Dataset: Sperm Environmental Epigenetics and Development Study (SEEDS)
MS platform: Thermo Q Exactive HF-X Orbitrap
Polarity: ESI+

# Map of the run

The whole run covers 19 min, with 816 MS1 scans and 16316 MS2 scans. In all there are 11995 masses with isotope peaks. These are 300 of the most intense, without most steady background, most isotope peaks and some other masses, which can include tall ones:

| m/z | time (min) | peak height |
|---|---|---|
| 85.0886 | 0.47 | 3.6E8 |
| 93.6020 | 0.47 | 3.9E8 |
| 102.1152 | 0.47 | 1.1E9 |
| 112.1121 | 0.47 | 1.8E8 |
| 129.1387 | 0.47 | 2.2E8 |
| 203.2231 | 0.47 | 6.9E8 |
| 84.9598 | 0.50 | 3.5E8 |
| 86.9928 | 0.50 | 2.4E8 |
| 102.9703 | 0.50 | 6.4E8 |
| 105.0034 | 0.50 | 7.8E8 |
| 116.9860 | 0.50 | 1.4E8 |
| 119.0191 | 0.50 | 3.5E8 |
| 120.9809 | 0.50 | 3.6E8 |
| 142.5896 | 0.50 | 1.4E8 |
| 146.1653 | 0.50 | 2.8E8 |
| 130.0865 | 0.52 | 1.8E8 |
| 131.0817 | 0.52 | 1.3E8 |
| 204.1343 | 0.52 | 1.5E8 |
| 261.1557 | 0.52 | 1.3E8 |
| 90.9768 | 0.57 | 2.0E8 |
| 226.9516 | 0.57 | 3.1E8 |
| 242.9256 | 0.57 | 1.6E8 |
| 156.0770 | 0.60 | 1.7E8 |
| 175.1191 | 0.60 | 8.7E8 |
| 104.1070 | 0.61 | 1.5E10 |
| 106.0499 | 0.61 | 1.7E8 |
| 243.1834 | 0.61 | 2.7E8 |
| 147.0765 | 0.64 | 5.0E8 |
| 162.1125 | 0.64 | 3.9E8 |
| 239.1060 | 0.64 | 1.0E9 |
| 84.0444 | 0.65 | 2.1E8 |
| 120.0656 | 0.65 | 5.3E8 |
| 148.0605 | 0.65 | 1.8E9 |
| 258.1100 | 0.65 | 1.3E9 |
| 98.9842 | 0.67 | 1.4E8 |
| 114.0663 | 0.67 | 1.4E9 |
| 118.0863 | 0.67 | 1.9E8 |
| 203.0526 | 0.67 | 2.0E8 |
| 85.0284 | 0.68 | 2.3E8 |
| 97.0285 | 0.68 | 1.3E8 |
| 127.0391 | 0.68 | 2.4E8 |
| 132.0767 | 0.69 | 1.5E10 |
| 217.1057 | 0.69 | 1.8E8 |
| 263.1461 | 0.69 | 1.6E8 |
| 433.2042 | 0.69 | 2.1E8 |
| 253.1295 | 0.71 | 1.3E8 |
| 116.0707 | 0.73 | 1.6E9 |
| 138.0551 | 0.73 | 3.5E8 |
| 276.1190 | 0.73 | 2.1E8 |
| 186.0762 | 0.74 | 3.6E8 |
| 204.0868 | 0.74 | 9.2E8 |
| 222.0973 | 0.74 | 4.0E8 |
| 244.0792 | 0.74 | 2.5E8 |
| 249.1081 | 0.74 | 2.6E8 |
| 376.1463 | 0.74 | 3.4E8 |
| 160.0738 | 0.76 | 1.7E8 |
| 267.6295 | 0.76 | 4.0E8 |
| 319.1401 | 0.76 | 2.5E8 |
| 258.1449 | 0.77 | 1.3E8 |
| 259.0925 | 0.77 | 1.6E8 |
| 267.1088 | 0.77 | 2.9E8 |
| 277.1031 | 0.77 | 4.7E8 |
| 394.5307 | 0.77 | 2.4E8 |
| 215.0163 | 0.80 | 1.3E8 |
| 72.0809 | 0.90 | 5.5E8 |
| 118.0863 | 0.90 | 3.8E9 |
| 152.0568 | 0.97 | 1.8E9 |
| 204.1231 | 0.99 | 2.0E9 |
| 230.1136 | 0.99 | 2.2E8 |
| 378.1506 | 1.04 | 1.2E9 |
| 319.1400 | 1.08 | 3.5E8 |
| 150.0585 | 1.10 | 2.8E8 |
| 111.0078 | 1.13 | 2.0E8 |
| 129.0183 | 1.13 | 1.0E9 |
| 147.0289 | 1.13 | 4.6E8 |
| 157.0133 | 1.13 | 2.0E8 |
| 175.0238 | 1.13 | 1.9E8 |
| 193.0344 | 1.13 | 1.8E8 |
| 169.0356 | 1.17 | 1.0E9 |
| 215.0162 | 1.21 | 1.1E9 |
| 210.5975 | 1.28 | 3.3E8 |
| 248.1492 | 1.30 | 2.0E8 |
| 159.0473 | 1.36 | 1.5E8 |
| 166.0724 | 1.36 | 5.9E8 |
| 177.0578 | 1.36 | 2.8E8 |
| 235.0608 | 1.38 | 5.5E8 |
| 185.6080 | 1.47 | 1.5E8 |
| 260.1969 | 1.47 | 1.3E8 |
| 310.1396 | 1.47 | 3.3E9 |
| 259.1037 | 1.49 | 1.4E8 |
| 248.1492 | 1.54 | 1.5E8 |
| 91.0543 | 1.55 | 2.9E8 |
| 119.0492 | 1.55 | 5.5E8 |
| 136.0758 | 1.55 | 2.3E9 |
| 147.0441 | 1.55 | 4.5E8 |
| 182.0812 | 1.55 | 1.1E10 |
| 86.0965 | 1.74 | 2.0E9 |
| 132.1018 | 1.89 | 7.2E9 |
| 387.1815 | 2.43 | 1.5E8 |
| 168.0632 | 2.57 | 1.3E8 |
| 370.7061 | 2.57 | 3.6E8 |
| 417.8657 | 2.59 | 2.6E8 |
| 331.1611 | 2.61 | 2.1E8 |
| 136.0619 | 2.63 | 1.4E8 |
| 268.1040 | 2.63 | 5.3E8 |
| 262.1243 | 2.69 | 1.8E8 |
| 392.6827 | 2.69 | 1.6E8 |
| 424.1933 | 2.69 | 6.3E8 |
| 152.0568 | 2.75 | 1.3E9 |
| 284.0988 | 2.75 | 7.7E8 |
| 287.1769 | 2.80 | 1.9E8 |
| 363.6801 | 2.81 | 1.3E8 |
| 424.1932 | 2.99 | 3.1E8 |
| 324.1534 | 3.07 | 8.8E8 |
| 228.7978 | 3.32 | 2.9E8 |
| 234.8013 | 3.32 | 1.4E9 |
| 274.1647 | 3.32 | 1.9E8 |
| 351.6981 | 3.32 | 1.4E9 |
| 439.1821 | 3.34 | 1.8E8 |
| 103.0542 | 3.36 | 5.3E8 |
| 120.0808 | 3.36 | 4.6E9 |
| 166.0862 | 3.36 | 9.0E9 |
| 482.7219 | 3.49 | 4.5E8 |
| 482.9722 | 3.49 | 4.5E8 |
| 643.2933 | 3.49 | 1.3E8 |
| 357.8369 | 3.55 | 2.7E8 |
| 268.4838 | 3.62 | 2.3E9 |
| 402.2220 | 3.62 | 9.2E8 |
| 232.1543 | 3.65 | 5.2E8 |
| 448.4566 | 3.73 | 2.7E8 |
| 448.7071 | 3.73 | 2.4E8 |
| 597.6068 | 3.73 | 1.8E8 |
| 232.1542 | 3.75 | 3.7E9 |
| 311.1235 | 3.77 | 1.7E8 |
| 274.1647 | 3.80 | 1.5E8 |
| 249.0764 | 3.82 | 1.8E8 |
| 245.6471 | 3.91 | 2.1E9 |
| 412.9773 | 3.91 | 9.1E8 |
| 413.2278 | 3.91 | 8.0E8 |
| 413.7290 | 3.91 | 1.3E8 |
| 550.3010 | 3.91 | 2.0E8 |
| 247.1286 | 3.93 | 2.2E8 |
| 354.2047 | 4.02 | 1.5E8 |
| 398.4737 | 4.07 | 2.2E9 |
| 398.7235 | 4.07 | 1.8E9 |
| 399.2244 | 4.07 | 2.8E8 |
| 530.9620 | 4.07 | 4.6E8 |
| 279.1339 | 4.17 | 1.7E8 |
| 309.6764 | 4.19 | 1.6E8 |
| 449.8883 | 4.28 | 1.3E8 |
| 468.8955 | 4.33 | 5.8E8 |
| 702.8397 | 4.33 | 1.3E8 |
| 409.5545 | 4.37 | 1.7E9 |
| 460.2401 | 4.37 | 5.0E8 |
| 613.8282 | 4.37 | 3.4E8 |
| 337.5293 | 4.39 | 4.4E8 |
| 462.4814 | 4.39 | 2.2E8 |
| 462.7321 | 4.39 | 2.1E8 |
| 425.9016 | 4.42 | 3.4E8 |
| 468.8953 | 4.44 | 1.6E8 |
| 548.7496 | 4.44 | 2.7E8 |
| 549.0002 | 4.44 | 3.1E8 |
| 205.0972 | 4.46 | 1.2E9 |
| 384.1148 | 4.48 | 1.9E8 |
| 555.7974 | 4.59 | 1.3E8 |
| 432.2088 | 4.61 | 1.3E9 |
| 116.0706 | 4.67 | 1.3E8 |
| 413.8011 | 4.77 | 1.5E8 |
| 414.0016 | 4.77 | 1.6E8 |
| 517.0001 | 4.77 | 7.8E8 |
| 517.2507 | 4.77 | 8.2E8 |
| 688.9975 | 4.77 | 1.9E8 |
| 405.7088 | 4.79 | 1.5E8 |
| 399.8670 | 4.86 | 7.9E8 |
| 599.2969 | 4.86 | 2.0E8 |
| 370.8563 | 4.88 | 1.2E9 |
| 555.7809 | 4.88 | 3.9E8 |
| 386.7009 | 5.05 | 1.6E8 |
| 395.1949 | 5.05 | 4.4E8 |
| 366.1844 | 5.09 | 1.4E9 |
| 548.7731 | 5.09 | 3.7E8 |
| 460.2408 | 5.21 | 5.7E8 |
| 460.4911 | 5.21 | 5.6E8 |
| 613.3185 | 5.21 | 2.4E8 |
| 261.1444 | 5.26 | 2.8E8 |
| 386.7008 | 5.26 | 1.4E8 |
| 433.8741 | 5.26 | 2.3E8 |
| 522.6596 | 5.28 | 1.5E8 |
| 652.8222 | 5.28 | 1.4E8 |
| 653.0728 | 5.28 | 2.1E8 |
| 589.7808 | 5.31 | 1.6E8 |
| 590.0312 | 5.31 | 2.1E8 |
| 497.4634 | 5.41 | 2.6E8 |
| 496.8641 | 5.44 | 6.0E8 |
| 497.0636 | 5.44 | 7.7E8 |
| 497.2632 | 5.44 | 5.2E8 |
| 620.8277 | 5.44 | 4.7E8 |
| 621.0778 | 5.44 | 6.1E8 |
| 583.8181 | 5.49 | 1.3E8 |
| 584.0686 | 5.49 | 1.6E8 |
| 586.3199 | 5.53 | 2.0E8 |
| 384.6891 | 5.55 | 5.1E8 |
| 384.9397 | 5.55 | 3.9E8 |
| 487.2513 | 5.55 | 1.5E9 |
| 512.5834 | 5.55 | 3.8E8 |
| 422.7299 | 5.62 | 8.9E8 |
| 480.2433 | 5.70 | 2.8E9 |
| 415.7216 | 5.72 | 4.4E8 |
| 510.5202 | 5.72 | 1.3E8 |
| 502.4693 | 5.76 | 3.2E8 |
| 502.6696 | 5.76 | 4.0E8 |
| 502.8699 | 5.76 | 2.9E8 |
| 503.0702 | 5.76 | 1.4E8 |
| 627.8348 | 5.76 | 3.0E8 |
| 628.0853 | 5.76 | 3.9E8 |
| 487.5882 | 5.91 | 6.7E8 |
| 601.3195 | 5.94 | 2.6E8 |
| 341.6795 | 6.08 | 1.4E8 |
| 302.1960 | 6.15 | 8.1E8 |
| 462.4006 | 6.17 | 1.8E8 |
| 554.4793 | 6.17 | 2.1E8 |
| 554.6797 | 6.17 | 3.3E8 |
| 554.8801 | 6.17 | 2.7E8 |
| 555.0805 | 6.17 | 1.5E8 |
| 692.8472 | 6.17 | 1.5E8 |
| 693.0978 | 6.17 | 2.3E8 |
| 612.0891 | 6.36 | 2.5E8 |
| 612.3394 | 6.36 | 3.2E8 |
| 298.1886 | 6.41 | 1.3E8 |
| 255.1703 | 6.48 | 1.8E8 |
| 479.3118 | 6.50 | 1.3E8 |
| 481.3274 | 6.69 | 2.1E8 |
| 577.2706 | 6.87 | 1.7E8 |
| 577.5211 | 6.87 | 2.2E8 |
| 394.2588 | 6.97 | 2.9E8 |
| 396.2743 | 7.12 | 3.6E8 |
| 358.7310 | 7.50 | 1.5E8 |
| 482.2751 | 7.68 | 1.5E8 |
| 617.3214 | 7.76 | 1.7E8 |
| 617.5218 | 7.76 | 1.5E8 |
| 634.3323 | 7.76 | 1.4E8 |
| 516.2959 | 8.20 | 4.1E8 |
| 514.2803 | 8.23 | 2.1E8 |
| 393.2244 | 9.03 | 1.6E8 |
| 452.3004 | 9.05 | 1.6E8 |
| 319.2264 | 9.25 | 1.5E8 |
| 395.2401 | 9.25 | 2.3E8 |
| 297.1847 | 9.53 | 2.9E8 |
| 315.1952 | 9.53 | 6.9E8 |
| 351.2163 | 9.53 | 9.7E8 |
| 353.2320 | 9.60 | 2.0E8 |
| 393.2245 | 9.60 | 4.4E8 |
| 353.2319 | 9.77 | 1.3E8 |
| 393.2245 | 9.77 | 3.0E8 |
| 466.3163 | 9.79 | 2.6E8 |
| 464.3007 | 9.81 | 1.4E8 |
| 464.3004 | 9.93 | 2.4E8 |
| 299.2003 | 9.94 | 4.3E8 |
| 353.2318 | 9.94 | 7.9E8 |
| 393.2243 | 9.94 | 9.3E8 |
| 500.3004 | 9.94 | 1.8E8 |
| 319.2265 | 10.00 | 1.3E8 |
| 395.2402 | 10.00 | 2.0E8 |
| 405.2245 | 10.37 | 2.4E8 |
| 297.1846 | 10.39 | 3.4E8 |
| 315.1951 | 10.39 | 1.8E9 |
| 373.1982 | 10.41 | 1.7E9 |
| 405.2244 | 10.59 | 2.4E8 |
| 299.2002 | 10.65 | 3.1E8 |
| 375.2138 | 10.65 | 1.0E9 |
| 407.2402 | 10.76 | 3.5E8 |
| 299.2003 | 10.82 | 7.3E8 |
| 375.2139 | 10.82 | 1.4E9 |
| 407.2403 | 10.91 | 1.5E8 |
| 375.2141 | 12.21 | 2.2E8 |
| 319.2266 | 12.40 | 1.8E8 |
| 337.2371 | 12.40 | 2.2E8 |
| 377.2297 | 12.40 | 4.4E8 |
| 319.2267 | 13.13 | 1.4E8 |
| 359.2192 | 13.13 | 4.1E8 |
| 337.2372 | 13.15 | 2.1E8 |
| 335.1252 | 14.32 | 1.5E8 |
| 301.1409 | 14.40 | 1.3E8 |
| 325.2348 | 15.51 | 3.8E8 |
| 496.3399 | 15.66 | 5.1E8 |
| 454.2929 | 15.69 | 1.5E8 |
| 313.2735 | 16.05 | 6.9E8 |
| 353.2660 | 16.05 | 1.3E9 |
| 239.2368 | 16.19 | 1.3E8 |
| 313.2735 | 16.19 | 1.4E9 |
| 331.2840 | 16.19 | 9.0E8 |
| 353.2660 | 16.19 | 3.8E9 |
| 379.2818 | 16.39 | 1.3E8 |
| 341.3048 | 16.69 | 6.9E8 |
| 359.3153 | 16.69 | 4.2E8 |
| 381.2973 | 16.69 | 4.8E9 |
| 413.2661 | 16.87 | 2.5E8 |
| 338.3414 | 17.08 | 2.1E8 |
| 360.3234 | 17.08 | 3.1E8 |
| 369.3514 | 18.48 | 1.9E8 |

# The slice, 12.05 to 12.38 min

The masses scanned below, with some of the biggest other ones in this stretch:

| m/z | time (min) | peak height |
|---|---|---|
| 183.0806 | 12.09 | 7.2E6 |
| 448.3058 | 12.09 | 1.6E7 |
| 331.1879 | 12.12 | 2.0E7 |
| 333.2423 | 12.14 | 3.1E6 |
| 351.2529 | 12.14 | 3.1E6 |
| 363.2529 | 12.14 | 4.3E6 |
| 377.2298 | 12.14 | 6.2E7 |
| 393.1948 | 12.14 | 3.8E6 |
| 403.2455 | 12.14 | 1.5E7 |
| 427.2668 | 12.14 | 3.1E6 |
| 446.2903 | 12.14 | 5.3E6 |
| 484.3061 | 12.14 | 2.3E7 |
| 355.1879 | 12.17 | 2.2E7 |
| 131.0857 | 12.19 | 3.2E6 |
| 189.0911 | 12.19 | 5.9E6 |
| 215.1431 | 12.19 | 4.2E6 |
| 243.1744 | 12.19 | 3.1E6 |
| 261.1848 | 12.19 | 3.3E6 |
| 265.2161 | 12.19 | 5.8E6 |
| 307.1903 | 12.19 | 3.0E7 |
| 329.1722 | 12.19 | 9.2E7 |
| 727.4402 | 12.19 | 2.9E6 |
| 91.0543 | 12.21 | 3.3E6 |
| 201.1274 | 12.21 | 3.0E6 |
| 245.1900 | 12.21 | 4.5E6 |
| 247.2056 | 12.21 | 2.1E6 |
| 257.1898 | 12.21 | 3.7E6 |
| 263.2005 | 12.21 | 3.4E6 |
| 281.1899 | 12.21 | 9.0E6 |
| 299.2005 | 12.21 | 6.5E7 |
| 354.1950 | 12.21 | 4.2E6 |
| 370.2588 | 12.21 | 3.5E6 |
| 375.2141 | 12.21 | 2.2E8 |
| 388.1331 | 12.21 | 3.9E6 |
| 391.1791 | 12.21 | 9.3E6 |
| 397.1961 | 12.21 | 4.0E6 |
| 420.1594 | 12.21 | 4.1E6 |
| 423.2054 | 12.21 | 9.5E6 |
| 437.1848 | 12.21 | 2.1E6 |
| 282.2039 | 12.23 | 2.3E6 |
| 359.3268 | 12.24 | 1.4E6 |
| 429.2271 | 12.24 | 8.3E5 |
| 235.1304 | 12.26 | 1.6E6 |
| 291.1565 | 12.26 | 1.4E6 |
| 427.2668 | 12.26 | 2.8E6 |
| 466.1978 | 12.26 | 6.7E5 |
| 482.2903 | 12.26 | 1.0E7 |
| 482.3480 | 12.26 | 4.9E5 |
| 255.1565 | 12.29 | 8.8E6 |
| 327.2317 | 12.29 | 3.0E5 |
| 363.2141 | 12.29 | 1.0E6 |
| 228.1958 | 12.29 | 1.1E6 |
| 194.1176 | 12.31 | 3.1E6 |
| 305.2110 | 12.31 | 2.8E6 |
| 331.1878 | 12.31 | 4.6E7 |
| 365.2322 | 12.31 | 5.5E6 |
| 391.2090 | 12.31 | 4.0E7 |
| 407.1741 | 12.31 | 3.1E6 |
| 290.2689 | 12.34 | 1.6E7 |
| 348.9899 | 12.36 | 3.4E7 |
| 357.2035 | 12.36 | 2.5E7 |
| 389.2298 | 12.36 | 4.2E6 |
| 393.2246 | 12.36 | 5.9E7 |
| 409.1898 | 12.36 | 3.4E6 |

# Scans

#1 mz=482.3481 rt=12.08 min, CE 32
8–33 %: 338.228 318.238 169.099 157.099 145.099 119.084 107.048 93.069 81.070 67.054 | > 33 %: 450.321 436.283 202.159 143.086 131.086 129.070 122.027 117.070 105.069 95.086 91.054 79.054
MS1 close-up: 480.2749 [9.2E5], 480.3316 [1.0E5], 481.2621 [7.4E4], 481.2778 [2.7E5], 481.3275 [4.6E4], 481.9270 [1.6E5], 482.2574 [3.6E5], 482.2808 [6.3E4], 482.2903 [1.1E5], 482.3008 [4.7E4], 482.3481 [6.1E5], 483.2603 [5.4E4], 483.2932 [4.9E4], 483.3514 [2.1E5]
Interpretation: Losses from the precursor: CH4O to 450.321. Fragments with one fitting formula: 143.086 C11H11+, 131.086 C10H11+, 129.070 C10H9+, 117.070 C9H9+, 95.086 C7H11+, 91.054 C7H7+, 81.070 C6H9+, 79.054 C6H7+, 67.054 C5H7+. Possible markers: 91.054 (benzyl or tropylium). No formula scored well. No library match. The spectrum may be mixed.

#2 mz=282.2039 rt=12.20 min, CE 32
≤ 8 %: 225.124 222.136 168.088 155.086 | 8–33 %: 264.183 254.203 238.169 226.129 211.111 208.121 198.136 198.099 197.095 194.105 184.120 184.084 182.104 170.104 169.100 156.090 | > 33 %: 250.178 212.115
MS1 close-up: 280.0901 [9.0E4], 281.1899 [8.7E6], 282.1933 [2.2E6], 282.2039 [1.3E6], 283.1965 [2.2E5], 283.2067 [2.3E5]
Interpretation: Losses from the precursor: CH4O to 250.178. Fragments with one fitting formula: 170.104 C6H12N5O+, 168.088 C6H10N5O+. No formula scored well. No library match. The spectrum may be mixed.

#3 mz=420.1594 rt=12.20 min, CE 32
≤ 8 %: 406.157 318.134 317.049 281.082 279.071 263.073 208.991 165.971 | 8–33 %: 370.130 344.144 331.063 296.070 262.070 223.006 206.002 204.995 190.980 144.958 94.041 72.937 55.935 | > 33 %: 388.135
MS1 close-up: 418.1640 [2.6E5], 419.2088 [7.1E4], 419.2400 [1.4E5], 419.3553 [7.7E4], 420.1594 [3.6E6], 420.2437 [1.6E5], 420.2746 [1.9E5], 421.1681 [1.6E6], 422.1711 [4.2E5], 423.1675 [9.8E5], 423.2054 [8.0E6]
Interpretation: Probably not a sample metabolite as such: iron adduct ion, FeC18H35NO4Cl+. (p = 0.81)

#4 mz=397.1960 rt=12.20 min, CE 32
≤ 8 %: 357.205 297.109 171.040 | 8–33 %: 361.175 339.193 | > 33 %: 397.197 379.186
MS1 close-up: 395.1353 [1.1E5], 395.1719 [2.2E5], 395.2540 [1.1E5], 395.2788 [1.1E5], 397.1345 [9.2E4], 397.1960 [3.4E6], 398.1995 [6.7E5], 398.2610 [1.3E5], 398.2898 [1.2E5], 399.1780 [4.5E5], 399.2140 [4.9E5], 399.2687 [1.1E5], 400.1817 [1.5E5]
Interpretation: Losses from the precursor: H2O to 379.186, 2 H2O to 361.175. No formula scored well. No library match.

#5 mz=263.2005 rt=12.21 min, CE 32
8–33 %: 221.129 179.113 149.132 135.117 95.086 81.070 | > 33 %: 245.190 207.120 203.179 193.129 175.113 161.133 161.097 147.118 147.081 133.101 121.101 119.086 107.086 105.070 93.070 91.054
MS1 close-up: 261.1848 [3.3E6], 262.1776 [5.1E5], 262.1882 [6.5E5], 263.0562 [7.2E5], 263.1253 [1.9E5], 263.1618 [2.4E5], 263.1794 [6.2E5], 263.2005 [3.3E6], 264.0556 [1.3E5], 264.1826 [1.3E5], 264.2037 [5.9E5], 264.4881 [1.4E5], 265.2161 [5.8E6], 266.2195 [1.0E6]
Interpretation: Losses from the precursor: H2O to 245.190, C2H4O2 to 203.179. Tentative formulas, best first: C17H27O2+ 0.96. Assuming C17H27O2+: peaks explained: 245.190 C17H25O+, 203.179 C15H23+, 175.113 C12H15O+, 161.133 C12H17+, 161.097 C11H13O+, 149.132 C11H17+, 147.118 C11H15+, 147.081 C10H11O+, 135.117 C10H15+, 133.101 C10H13+, 121.101 C9H13+, 119.086 C9H11+, 107.086 C8H11+, 105.070 C8H9+, 95.086 C7H11+, 93.070 C7H9+, 91.054 C7H7+, 81.070 C6H9+. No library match.

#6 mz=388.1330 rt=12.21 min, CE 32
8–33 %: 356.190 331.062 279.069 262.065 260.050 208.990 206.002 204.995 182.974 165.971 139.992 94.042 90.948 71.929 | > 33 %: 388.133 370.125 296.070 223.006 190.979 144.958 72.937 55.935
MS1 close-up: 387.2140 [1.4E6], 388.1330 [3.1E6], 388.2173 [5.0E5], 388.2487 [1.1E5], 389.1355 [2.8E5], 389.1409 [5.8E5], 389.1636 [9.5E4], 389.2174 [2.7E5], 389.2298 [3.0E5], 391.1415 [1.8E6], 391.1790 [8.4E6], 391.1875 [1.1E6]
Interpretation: Probably not a sample metabolite as such: iron adduct ion, FeC17H31NO3Cl+. (p = 0.81)

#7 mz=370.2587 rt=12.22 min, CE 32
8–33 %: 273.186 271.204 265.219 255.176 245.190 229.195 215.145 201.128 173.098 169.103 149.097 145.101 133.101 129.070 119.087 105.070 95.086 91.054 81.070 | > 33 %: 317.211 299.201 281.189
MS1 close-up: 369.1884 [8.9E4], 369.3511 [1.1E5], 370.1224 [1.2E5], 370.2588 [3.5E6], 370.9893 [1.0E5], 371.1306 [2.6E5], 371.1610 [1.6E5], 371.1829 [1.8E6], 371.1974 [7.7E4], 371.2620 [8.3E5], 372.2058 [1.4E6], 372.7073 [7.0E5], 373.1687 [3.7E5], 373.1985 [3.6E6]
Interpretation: [M+NH4]+ of C20H32O5; probably Prostaglandin E2, CCCCCC(O)C=CC1C(O)CC(=O)C1CC=CCCCC(=O)O or a near isomer. (p = 0.81). Class: Fatty Acyls.
Annotated peaks:
m/z 81.070 C6H9+
m/z 91.054 C7H7+
m/z 95.086 C7H11+
m/z 105.070 C8H9+
m/z 129.070 C10H9+
m/z 133.101 C10H13+
m/z 145.101 C11H13+
m/z 149.097 C10H13O+
m/z 201.128 C14H17O+
m/z 229.195 C17H25+
m/z 245.190 C17H25O+
m/z 273.186 C18H25O2+
m/z 299.201 C20H27O2+
m/z 317.211 C20H29O3+ (2 H2O + NH3 lost)
Ranked candidates for C20H32O5 [M+NH4]+:
Prostaglandin E2, CCCCCC(O)C=CC1C(O)CC(=O)C1CC=CCCCC(=O)O, p=0.48
CCCCCC=CCC1C(=O)CC(O)C1C=CC(O)CCCC(=O)O, p=0.09
other, p=0.43

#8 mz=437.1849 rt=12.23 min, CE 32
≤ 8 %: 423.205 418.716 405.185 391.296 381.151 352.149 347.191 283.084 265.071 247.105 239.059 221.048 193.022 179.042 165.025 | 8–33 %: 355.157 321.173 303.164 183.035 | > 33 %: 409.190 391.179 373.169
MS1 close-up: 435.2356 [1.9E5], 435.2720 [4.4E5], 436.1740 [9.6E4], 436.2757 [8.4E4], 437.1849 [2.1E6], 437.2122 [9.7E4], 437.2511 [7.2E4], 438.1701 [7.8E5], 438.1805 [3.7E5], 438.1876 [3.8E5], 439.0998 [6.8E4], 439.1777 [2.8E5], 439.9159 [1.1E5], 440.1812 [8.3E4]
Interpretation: Losses from the precursor: CO to 409.190, CH2O2 to 391.179, CH2O2 + H2O to 373.169. Tentative formulas, best first: C20H29N4O5S+ 0.38. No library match.

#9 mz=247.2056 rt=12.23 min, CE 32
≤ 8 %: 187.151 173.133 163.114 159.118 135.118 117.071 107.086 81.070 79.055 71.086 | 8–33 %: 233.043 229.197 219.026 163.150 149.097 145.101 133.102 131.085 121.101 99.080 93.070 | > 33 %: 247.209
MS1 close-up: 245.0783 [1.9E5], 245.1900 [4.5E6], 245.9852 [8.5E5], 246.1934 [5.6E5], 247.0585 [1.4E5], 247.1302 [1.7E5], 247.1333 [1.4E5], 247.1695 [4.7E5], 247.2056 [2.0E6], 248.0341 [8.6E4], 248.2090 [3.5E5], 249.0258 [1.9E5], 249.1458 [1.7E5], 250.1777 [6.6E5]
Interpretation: Fragments with one fitting formula: 133.102 C10H13+, 131.085 C10H11+, 121.101 C9H13+, 107.086 C8H11+, 99.080 C6H11O+, 93.070 C7H9+, 81.070 C6H9+, 79.055 C6H7+, 71.086 C5H11+. No formula scored well. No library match.

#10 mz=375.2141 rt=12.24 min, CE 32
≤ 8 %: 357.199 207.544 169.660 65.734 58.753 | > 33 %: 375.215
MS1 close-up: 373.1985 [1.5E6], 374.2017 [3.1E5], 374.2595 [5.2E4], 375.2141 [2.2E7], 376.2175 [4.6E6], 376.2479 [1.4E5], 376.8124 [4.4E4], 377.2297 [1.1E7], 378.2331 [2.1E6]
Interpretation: Comes out with scan 7, and together they fit one molecule, C20H32O5, as [M+NH4]+ there and [M+Na]+ here. So this ion is probably C20H32NaO5+.

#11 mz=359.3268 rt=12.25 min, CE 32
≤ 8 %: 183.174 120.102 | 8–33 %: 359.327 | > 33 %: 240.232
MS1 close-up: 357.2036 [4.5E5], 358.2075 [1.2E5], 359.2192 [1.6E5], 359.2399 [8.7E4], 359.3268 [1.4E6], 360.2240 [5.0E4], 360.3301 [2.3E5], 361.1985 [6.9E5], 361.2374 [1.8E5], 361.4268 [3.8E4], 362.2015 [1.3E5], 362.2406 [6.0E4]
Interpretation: [M]+ of C20H43N2O3; probably CCCCCCCCCCCC(=O)NCCC[N+](C)(C)CC(O)CO or a near isomer. (p = 0.73). Class: Fatty Acyls.
Annotated peaks:
m/z 240.232 C15H30NO+
m/z 359.327 C20H43N2O3+ precursor

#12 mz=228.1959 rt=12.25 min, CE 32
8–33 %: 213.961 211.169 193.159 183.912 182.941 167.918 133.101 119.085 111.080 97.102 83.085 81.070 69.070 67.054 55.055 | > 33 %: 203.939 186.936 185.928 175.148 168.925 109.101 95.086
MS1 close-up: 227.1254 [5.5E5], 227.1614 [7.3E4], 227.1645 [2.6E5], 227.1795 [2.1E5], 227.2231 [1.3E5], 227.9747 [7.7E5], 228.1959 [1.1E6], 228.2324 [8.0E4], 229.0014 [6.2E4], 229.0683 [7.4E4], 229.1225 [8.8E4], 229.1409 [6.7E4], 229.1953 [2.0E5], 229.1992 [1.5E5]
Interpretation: Composition C13H26NO2+; not identified further.

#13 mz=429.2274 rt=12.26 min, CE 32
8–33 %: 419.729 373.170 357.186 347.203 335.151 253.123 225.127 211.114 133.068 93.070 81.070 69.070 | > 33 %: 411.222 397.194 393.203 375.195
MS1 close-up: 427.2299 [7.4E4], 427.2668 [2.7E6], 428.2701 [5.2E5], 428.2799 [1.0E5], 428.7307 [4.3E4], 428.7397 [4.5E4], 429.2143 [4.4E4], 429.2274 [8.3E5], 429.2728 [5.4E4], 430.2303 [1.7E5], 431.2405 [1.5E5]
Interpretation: Best ion formula, uncertain: C25H33O6+.

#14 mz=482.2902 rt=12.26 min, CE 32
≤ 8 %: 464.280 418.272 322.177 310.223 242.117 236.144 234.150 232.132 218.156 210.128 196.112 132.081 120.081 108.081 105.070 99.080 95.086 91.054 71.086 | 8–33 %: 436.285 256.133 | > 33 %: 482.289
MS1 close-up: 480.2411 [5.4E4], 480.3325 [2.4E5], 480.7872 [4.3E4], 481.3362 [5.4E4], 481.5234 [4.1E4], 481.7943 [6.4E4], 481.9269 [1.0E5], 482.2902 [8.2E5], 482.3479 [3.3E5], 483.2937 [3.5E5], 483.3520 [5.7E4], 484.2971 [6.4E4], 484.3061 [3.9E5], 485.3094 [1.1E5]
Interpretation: Composition C29H40NO5+; not identified further. (p = 0.98).
Annotated peaks:
m/z 71.086 C5H11+
m/z 91.054 C7H7+
m/z 95.086 C7H11+
m/z 99.080 C6H11O+
m/z 105.070 C8H9+
m/z 108.081 C7H10N+
m/z 120.081 C8H10N+
m/z 132.081 C9H10N+
m/z 196.112 C14H14N+
m/z 210.128 C15H16N+
m/z 234.150 C14H20NO2+
m/z 236.144 C17H18N+
m/z 242.117 C15H16NO2+
m/z 256.133 C16H18NO2+
m/z 322.177 C18H26O5+•
m/z 436.285 C28H38NO3+ (CH2O2 lost)
m/z 464.280 C29H38NO4+ (H2O lost)
m/z 482.289 C29H40NO5+ precursor

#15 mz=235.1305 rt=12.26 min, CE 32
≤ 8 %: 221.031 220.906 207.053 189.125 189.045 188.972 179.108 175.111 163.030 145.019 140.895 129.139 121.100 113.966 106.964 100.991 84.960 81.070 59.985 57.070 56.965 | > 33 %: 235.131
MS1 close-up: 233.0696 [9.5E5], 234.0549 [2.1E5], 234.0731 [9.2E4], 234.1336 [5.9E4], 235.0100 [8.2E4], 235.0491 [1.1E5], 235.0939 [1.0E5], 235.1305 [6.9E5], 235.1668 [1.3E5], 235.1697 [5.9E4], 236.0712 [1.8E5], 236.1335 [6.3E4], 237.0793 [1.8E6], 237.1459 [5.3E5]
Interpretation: Composition C12H20NaO3+; not identified further. This ion alone may not settle the call.

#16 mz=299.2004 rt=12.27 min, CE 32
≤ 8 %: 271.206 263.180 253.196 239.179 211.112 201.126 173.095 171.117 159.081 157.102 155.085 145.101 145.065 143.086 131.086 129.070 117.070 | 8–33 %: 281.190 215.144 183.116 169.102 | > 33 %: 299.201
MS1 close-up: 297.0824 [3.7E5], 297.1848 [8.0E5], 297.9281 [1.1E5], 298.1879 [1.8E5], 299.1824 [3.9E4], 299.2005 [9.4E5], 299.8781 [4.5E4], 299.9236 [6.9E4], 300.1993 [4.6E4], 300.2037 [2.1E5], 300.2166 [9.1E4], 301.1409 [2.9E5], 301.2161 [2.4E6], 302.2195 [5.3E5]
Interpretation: Composition C20H27O2+; not identified further. May be an in-source fragment. (p = 1.00).
Annotated peaks:
m/z 117.070 C9H9+
m/z 129.070 C10H9+
m/z 131.086 C10H11+
m/z 143.086 C11H11+
m/z 145.065 C10H9O+
m/z 145.101 C11H13+
m/z 155.085 C12H11+
m/z 157.102 C12H13+
m/z 159.081 C11H11O+
m/z 171.117 C13H15+
m/z 173.095 C12H13O+
m/z 183.116 C14H15+
m/z 211.112 C15H15O+ (C5H12O lost)
m/z 215.144 C15H19O+ (C5H8O lost)
m/z 239.179 C18H23+ (C2H4O2 lost)
m/z 253.196 C19H25+ (CH2O2 lost)
m/z 263.180 C20H23+ (2 H2O lost)
m/z 271.206 C19H27O+ (CO lost)
m/z 281.190 C20H25O+ (H2O lost)
m/z 299.201 C20H27O2+ precursor

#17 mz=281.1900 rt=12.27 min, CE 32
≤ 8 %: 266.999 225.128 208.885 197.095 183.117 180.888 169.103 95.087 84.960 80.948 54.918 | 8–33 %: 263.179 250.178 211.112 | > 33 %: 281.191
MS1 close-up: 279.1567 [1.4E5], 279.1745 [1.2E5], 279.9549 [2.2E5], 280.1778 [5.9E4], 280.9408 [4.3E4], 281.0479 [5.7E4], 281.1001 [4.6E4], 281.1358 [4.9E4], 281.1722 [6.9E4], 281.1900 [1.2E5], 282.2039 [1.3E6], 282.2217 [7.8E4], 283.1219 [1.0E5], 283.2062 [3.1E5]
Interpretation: Composition C20H25O+; not identified further. This scan alone may not settle the call. The spectrum may be mixed.

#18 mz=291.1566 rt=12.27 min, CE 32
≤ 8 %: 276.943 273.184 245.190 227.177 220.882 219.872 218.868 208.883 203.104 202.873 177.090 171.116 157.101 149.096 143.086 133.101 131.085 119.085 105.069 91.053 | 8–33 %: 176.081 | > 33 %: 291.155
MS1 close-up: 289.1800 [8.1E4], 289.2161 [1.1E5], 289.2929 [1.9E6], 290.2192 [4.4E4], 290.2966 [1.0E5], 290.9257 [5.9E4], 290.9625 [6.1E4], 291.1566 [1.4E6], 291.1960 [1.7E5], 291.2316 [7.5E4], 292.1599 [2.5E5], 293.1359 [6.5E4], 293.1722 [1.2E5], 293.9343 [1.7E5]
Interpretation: Fragments with one fitting formula: 149.096 C10H13O+, 133.101 C10H13+. No formula scored well. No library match.

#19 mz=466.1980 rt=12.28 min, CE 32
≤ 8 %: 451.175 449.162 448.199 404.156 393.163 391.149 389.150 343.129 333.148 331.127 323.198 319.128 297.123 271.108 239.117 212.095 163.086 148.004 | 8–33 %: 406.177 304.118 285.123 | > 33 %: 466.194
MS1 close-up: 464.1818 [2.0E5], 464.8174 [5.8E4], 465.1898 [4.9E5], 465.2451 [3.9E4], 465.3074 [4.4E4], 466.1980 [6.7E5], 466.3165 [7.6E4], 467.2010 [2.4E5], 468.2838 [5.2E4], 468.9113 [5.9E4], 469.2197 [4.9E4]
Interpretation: Losses from the precursor: C2H4O2 to 406.177. No formula scored well. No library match.

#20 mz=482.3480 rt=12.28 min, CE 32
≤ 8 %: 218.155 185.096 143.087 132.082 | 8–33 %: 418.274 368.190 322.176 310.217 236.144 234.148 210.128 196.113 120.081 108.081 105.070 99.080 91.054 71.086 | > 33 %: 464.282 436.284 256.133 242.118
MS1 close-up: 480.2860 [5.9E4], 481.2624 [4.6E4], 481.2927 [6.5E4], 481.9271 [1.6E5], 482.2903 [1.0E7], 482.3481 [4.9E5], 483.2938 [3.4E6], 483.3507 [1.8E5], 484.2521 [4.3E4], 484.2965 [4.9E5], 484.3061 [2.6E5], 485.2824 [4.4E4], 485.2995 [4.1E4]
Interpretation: Fragments with one fitting formula: 120.081 C8H10N+, 108.081 C7H10N+, 105.070 C8H9+, 91.054 C7H7+, 71.086 C5H11+. Possible markers: 91.054 (benzyl or tropylium). No formula scored well. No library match. The spectrum may be mixed.

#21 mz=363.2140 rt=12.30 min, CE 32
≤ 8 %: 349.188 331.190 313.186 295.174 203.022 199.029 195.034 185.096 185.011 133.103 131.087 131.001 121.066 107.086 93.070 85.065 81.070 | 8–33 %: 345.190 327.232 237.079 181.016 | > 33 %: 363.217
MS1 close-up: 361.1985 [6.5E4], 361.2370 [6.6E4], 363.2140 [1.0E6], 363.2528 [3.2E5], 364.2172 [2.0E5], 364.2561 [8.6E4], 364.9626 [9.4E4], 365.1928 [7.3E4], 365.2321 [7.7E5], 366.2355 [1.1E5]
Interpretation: Fragments with one fitting formula: 93.070 C7H9+, 85.065 C5H9O+, 81.070 C6H9+. No formula scored well. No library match.

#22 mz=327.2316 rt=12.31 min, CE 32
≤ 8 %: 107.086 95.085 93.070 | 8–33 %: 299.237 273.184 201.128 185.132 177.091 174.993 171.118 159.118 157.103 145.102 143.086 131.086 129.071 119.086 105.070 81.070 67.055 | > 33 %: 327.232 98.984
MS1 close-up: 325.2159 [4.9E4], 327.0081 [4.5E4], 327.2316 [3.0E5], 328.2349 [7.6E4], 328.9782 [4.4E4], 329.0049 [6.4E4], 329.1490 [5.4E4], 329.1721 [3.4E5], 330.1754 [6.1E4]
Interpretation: Composition C22H31O2+; not identified further. (p = 0.99).
Annotated peaks:
m/z 67.055 C5H7+
m/z 81.070 C6H9+
m/z 93.070 C7H9+
m/z 95.085 C7H11+
m/z 105.070 C8H9+
m/z 107.086 C8H11+
m/z 119.086 C9H11+
m/z 131.086 C10H11+
m/z 143.086 C11H11+
m/z 145.102 C11H13+
m/z 159.118 C12H15+
m/z 171.118 C13H15+
m/z 177.091 C11H13O2+
m/z 185.132 C14H17+
m/z 201.128 C14H17O+
m/z 273.184 C18H25O2+ (C4H6 lost)
m/z 299.237 C21H31O+ (CO lost)
m/z 327.232 C22H31O2+ precursor

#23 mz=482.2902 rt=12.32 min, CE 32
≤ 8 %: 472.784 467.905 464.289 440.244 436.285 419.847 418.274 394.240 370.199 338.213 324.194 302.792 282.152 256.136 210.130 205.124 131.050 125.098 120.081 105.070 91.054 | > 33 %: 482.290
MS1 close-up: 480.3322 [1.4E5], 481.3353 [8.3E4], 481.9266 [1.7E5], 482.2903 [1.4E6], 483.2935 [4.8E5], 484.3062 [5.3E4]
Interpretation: Composition C29H40NO5+; not identified further. This scan alone may not settle the call. (p = 0.96).
Annotated peaks:
m/z 91.054 C7H7+
m/z 105.070 C8H9+
m/z 120.081 C8H10N+
m/z 131.050 C9H7O+
m/z 324.194 C18H28O5+•
m/z 338.213 C22H28NO2+
m/z 418.274 C28H36NO2+ (CH2O2 + H2O lost)
m/z 436.285 C28H38NO3+ (CH2O2 lost)
m/z 440.244 C26H34NO5+ (C3H6 lost)
m/z 482.290 C29H40NO5+ precursor

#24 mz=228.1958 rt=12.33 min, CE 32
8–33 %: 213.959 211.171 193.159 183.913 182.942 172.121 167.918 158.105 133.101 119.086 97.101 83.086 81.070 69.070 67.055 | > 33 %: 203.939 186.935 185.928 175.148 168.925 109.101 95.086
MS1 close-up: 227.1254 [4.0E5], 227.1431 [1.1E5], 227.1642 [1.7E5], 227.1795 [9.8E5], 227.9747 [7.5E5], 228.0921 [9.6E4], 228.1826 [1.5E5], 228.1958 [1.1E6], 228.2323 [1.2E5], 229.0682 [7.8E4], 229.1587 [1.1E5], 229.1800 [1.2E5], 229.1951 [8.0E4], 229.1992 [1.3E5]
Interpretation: Composition C13H26NO2+; not identified further. The spectrum may be mixed.

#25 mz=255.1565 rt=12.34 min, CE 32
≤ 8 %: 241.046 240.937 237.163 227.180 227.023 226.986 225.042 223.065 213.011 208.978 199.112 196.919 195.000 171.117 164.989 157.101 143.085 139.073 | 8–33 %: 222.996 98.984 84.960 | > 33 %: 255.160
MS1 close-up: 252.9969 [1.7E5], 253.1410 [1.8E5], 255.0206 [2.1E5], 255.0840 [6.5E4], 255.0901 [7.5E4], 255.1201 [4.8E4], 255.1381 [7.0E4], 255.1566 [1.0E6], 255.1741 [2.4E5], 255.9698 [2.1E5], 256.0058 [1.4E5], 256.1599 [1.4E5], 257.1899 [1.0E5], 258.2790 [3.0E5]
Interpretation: No formula scored well. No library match.

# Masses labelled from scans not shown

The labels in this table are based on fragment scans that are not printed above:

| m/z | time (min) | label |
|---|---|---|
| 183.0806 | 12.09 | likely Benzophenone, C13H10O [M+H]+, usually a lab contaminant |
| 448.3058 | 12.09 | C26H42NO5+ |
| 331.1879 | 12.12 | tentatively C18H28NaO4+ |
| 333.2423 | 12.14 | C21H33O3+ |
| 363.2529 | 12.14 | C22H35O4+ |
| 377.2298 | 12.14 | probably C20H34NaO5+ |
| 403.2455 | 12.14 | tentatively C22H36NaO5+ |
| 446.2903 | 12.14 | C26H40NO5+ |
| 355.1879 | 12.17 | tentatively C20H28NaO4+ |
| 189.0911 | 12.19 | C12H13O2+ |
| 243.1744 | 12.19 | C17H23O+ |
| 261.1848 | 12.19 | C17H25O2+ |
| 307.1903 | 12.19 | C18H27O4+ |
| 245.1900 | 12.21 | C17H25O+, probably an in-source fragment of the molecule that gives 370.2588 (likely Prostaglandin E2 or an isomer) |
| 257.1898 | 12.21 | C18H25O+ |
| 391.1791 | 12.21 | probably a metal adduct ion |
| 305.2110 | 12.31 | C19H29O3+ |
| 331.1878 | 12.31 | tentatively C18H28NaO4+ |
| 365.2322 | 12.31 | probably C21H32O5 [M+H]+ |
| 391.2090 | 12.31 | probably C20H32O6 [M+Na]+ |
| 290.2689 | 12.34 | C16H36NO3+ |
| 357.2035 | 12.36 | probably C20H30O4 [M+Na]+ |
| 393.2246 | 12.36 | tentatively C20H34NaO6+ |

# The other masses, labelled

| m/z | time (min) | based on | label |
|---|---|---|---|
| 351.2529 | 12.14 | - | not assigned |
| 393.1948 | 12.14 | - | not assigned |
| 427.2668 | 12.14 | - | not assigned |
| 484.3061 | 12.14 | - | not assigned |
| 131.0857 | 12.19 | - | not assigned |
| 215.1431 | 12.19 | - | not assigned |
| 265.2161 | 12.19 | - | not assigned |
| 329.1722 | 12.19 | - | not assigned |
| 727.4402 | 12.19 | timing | probably [2M+Na]+ of the molecule that gives 370.2588 (likely Prostaglandin E2 or an isomer) |
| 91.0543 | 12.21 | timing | probably an in-source fragment of the molecule that gives 370.2588 (likely Prostaglandin E2 or an isomer) |
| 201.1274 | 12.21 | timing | probably an in-source fragment of the molecule that gives 370.2588 (likely Prostaglandin E2 or an isomer) |
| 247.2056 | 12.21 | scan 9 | not assigned |
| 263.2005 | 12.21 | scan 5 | not assigned |
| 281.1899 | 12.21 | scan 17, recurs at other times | probably C20H25O+ (the spectrum may be mixed) (perhaps background, or a peak's tail) |
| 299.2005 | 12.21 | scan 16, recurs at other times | C20H27O2+ (perhaps background, or a peak's tail) |
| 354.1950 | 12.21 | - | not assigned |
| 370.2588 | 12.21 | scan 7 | likely Prostaglandin E2 or an isomer, C20H32O5 [M+NH4]+ |
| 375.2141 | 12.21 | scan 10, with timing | probably [M+Na]+ of the molecule that gives 370.2588 (likely Prostaglandin E2 or an isomer) |
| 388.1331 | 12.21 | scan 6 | probably an iron adduct ion |
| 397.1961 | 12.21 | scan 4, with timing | probably [M+2Na-H]+ of the molecule that gives 370.2588 (likely Prostaglandin E2 or an isomer) |
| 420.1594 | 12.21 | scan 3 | probably an iron adduct ion |
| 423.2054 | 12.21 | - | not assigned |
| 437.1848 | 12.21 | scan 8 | not assigned |
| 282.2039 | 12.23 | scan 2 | not assigned |
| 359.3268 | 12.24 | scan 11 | likely CCCCCCCCCCCC(=O)NCCC[N+](C)(C)CC(O)CO or an isomer, C20H43N2O3 [M]+, usually a lab contaminant |
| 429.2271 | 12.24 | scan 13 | tentatively C25H33O6+ |
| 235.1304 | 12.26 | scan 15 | probably C12H20NaO3+ |
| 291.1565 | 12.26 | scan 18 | not assigned |
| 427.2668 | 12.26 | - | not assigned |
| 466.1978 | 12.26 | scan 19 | not assigned |
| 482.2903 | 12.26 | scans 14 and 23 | C29H40NO5+ |
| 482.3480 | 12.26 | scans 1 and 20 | not assigned |
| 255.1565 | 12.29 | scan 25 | not assigned |
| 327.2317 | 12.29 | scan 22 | C22H31O2+ |
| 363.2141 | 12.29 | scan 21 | not assigned |
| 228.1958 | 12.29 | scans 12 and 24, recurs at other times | probably C13H26NO2+ (perhaps background, or a peak's tail) |
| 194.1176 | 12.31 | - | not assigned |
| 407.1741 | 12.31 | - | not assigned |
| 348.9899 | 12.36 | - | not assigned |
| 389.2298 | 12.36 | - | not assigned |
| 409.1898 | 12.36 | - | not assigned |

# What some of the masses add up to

- At 12.21 min, 7 masses probably come from one molecule, likely Prostaglandin E2 or an isomer (C20H32O5): 370.2588 [M+NH4]+, 375.2141 [M+Na]+, 397.1961 [M+2Na-H]+, 727.4402 [2M+Na]+, 91.0543 fragment, 201.1274 fragment and 245.1900 fragment.